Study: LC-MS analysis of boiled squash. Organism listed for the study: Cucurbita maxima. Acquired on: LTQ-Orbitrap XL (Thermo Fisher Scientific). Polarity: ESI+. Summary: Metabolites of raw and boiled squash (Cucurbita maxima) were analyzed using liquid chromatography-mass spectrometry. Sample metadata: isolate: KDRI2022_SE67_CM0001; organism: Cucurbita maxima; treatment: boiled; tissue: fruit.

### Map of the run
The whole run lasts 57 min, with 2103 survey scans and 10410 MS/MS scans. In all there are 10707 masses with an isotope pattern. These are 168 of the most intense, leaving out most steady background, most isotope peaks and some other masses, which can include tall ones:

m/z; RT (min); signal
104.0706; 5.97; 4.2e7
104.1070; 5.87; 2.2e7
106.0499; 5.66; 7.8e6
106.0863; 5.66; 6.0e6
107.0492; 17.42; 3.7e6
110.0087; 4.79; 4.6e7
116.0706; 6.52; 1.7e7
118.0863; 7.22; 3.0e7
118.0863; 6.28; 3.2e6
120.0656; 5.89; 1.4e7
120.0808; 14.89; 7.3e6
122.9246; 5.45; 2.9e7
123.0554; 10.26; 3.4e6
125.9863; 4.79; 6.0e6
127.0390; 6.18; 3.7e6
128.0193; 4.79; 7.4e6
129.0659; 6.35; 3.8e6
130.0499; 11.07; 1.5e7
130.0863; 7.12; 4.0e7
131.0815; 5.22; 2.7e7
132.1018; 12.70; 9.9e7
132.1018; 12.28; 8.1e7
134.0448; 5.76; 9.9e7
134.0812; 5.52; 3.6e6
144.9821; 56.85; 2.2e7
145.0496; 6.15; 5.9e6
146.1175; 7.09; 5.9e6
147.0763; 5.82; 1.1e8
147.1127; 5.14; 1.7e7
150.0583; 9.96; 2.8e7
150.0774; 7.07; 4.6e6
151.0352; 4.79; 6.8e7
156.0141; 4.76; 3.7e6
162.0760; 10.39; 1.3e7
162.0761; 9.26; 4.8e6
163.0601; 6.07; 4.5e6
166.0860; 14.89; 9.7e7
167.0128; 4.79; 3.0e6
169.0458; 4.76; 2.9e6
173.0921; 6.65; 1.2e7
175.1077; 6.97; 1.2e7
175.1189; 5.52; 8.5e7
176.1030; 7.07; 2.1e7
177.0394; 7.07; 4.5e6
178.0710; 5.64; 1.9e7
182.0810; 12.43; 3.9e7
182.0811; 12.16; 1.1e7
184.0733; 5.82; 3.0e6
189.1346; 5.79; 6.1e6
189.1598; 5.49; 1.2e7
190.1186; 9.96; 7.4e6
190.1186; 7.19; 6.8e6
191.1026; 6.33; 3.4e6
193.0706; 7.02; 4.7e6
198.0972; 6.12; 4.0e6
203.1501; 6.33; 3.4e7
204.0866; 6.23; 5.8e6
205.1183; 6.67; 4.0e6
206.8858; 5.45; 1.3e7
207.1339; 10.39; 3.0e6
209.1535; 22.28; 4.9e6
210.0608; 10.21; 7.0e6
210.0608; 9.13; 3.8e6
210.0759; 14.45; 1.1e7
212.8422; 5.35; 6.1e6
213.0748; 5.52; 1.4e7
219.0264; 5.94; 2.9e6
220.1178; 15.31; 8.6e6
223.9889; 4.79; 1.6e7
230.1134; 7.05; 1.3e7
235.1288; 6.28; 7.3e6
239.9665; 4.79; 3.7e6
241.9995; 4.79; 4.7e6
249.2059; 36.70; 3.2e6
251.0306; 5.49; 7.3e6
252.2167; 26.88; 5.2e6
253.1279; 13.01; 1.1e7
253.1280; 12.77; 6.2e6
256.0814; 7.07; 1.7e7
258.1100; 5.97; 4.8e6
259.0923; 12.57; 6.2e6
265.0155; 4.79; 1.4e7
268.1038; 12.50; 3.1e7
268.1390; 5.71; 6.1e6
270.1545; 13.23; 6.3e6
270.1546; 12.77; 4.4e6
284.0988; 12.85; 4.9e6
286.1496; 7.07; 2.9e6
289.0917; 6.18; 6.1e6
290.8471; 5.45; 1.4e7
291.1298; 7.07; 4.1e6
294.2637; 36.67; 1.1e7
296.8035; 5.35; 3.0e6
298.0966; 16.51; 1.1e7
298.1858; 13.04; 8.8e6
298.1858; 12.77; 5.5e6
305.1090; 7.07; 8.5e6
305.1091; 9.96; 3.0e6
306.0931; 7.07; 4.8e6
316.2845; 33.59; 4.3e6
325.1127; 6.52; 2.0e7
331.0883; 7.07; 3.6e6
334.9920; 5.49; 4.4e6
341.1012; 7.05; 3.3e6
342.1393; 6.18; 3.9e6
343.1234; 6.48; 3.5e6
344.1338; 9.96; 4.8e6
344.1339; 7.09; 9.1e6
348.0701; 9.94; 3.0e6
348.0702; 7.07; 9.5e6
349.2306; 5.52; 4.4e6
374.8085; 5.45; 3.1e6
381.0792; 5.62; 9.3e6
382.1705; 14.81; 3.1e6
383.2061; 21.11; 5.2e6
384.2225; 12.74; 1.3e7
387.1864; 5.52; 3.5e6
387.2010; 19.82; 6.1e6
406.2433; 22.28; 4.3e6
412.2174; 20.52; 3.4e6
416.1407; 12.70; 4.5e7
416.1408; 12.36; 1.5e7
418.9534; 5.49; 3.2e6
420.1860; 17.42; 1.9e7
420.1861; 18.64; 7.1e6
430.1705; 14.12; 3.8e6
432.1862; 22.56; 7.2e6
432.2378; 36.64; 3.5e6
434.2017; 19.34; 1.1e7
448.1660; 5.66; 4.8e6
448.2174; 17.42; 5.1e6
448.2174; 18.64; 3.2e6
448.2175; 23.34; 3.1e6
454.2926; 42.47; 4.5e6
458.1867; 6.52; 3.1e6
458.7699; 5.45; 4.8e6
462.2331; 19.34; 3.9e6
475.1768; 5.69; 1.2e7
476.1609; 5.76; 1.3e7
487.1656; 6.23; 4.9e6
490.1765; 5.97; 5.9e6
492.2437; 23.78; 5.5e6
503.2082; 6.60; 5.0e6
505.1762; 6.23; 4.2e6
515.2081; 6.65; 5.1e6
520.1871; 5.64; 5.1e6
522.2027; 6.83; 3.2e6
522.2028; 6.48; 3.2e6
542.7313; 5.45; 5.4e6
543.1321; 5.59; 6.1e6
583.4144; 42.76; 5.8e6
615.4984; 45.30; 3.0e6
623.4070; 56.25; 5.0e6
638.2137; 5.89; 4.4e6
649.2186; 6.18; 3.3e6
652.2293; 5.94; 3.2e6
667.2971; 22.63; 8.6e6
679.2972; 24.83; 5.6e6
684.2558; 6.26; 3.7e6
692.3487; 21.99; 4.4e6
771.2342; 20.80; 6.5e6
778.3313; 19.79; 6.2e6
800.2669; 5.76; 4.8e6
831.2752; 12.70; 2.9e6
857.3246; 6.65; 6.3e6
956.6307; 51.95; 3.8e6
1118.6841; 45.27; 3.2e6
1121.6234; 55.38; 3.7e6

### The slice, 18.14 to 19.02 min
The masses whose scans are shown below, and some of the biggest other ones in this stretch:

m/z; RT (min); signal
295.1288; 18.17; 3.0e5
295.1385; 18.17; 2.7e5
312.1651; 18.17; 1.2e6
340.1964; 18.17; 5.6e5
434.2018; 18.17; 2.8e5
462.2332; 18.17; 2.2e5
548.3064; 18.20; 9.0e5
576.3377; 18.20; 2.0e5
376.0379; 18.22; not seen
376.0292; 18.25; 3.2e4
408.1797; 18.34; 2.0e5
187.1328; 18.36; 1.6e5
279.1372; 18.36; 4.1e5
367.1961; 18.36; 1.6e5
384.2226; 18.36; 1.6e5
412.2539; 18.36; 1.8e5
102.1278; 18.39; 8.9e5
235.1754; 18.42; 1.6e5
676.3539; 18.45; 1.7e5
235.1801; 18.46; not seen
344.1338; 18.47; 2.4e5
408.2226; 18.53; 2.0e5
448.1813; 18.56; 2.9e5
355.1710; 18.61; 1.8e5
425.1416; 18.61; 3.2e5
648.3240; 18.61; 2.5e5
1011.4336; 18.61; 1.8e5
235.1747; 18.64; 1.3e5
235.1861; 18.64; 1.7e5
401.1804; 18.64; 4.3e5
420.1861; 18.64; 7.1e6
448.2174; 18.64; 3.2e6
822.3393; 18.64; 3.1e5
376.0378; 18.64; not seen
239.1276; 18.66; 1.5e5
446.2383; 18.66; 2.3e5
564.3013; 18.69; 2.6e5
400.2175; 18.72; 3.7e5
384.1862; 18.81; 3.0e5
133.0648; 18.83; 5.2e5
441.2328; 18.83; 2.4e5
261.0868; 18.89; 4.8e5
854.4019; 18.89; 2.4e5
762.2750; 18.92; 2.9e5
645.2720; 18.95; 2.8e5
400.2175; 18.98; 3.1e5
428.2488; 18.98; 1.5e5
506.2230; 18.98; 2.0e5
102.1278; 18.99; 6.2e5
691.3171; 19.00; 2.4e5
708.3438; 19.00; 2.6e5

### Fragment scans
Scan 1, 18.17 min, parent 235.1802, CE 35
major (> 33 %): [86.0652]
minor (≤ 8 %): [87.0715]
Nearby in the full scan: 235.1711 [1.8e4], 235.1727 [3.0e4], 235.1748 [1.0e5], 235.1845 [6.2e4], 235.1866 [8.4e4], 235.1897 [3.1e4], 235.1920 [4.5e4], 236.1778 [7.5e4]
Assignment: Ion formula probably C14H23N2O+. Much of the strong signal is not assigned to this ion.

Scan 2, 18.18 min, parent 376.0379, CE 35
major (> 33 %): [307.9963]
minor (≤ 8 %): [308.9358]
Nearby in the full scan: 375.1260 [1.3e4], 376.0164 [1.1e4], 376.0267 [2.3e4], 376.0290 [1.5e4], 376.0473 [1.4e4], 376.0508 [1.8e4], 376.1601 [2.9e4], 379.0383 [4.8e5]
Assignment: Ion formula probably C15H17Cl3N3O2+. This scan alone may not settle the call. Much of the strong signal is not assigned to this ion.

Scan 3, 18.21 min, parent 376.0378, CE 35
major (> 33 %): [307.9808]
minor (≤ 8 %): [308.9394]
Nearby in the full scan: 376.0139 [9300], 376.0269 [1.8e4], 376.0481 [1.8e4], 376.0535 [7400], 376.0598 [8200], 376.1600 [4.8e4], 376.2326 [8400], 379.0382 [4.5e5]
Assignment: Ion formula probably C15H17Cl3N3O2+. This scan alone may not settle the call.

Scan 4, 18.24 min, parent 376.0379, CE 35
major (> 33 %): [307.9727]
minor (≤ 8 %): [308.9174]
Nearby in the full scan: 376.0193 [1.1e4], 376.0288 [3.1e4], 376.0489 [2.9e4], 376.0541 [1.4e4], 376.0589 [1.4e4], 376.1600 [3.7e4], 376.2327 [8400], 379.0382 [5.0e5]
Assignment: [M+H]+ of C15H16Cl3N3O2, probably Prochloraz, CCCN(CCOc1c(Cl)cc(Cl)cc1Cl)C(=O)n1ccnc1. This scan alone may not settle the call. (p = 0.83).
Ranked candidates for C15H16Cl3N3O2 [M+H]+: Prochloraz, CCCN(CCOc1c(Cl)cc(Cl)cc1Cl)C(=O)n1ccnc1, p=83%; something else, p=17%
Peak formulas, by exact mass: m/z 307.9727 C10H9Cl3N3O2+ loss of C5H8

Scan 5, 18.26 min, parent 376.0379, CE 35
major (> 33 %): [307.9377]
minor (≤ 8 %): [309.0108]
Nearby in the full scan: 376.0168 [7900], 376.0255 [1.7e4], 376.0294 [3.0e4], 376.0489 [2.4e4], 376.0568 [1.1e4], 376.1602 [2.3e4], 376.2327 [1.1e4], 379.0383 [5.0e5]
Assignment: Ion formula probably C15H17Cl3N3O2+. This scan alone may not settle the call. Much of the strong signal is not assigned to this ion.

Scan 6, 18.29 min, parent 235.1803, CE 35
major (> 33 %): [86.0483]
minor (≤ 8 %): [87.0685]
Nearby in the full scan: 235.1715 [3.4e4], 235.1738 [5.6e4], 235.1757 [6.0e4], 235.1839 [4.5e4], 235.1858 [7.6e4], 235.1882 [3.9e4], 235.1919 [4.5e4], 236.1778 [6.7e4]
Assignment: Ion formula probably C14H23N2O+. (p = 0.66)

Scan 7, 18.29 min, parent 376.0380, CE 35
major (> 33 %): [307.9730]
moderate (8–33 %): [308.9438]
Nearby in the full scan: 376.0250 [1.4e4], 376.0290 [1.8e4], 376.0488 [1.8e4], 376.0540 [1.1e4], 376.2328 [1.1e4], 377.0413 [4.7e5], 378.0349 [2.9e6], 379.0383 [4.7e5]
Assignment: [M+H]+ of C15H16Cl3N3O2, probably Prochloraz, CCCN(CCOc1c(Cl)cc(Cl)cc1Cl)C(=O)n1ccnc1. This scan alone may not settle the call. (p = 0.83).
Ranked candidates for C15H16Cl3N3O2 [M+H]+: Prochloraz, CCCN(CCOc1c(Cl)cc(Cl)cc1Cl)C(=O)n1ccnc1, p=83%; something else, p=17%
Peak formulas, by exact mass: m/z 307.9730 C10H9Cl3N3O2+ loss of C5H8

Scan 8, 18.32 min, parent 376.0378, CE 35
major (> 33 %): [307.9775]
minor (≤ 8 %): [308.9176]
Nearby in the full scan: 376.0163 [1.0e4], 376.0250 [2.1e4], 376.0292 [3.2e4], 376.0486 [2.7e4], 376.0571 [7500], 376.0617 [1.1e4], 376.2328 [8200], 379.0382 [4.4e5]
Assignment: Ion formula probably C15H17Cl3N3O2+. This scan alone may not settle the call.

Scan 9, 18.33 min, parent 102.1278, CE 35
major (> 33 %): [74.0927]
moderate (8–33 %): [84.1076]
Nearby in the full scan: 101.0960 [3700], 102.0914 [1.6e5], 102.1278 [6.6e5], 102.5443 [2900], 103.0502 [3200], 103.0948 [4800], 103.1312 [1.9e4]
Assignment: Ion formula probably C6H16N+. Much of the strong signal is not assigned to this ion.

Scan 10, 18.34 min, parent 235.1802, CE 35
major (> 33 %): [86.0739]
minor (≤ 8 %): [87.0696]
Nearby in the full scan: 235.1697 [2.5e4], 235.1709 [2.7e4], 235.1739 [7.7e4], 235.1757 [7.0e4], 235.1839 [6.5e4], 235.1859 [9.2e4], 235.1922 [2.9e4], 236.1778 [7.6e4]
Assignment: Ion formula probably C14H23N2O+. (p = 0.63)

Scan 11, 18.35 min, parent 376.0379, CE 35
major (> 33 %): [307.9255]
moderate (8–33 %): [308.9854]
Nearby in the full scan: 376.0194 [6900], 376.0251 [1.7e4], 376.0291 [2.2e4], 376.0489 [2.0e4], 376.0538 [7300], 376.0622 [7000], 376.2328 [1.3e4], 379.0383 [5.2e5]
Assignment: Ion formula probably C15H17Cl3N3O2+. This scan alone may not settle the call. Much of the strong signal is not assigned to this ion.

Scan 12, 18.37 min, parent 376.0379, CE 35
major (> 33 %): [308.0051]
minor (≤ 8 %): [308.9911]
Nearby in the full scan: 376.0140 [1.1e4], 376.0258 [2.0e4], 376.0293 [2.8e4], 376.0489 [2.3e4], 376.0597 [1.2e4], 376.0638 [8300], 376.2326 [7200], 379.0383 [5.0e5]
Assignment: [M+H]+ of C15H16Cl3N3O2, probably Prochloraz, CCCN(CCOc1c(Cl)cc(Cl)cc1Cl)C(=O)n1ccnc1. Much of the strong signal is not assigned to this ion.

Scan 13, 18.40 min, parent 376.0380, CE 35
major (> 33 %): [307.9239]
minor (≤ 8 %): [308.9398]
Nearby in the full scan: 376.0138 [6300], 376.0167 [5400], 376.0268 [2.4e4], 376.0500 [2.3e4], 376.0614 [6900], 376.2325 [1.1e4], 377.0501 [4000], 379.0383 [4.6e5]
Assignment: Ion formula probably C15H17Cl3N3O2+. This scan alone may not settle the call. Much of the strong signal is not assigned to this ion.

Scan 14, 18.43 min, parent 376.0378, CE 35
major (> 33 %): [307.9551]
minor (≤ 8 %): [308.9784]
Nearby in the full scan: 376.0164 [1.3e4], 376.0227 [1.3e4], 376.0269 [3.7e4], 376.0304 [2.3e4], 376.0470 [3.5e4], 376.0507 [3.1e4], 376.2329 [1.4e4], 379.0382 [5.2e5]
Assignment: Ion formula probably C15H17Cl3N3O2+. This scan alone may not settle the call. Much of the strong signal is not assigned to this ion.

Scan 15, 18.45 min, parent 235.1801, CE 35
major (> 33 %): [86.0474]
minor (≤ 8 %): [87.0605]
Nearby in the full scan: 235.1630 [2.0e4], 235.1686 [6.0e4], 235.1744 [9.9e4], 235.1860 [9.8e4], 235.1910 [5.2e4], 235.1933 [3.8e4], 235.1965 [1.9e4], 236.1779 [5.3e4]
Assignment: Ion formula probably C14H23N2O+. (p = 0.67)

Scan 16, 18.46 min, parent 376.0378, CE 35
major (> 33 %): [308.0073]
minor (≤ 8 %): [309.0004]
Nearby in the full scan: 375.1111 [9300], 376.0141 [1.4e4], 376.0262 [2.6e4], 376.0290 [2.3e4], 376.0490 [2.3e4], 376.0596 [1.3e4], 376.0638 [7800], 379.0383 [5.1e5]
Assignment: Ion formula probably C15H17Cl3N3O2+. This scan alone may not settle the call. Much of the strong signal is not assigned to this ion.

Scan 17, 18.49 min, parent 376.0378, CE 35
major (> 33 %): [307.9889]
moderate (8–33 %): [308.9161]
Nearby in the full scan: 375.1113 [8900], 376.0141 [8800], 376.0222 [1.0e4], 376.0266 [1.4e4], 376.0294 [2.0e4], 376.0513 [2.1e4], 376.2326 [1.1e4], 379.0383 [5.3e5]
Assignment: [M+H]+ of C15H16Cl3N3O2, probably Prochloraz, CCCN(CCOc1c(Cl)cc(Cl)cc1Cl)C(=O)n1ccnc1. This scan alone may not settle the call. (p = 0.83).
Ranked candidates for C15H16Cl3N3O2 [M+H]+: Prochloraz, CCCN(CCOc1c(Cl)cc(Cl)cc1Cl)C(=O)n1ccnc1, p=83%; something else, p=17%

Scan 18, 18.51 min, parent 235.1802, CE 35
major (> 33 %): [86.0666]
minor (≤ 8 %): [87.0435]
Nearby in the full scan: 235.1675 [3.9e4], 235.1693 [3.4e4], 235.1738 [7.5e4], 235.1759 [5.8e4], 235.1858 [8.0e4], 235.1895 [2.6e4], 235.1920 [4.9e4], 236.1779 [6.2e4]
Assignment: Ion formula probably C14H23N2O+. Much of the strong signal is not assigned to this ion.

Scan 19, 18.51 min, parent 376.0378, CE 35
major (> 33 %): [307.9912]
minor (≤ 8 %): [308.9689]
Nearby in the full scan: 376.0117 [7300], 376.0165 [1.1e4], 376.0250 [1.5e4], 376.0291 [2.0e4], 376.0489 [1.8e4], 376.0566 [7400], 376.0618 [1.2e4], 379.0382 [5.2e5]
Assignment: Ion formula probably C15H17Cl3N3O2+. This scan alone may not settle the call. Much of the strong signal is not assigned to this ion.

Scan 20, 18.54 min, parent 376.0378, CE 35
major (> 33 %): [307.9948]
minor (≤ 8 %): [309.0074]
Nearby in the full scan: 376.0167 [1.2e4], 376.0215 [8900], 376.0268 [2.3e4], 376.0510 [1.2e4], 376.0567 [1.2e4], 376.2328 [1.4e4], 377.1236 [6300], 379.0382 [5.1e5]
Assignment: Ion formula probably C15H17Cl3N3O2+. This scan alone may not settle the call. Much of the strong signal is not assigned to this ion.

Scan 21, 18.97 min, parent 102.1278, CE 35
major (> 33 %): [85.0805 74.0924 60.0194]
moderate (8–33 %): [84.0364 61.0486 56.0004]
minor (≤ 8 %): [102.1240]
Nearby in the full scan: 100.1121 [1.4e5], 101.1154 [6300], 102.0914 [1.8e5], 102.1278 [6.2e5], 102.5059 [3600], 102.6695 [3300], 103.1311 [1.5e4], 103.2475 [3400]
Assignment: Ion formula probably C6H16N+. Much of the strong signal is not assigned to this ion.

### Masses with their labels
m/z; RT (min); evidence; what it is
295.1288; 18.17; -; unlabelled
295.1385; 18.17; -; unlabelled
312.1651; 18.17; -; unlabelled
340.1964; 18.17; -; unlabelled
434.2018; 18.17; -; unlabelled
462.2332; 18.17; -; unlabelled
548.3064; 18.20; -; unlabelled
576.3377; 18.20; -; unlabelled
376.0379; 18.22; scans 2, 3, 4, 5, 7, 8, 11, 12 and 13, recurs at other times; likely Prochloraz, C15H16Cl3N3O2 [M+H]+ (not in the survey scan, so doubtful) (perhaps background, or a peak's tail)
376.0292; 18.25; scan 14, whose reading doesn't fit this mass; unlabelled
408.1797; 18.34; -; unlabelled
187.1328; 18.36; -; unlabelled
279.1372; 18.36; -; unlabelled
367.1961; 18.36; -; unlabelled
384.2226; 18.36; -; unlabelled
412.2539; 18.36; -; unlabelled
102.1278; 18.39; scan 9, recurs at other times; tentatively C6H16N+ (the spectrum may be mixed) (perhaps background, or a peak's tail)
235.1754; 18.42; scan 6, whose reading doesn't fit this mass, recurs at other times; unlabelled (perhaps background, or a peak's tail)
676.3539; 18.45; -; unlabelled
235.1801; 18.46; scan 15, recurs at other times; tentatively C14H23N2O+ (not in the survey scan, so doubtful) (perhaps background, or a peak's tail)
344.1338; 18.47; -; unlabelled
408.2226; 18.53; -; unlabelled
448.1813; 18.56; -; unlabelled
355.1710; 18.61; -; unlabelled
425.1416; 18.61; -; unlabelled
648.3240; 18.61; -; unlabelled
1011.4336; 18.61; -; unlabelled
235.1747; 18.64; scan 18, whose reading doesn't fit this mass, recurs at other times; unlabelled (perhaps background, or a peak's tail)
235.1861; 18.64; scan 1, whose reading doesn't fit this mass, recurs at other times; unlabelled (perhaps background, or a peak's tail)
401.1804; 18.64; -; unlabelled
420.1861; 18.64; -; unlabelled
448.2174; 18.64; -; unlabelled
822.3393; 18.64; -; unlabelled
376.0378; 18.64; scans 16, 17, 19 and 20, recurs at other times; likely Prochloraz, C15H16Cl3N3O2 [M+H]+ (not in the survey scan, so doubtful) (perhaps background, or a peak's tail)
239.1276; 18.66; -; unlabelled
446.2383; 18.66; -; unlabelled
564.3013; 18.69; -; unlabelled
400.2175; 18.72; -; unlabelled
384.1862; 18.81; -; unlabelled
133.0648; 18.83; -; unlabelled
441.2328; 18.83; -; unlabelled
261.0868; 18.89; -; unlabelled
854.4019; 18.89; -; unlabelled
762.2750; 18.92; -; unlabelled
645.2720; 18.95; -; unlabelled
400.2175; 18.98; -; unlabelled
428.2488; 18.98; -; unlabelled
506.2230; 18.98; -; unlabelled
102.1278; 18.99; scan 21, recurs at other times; tentatively C6H16N+ (the spectrum may be mixed) (perhaps background, or a peak's tail)
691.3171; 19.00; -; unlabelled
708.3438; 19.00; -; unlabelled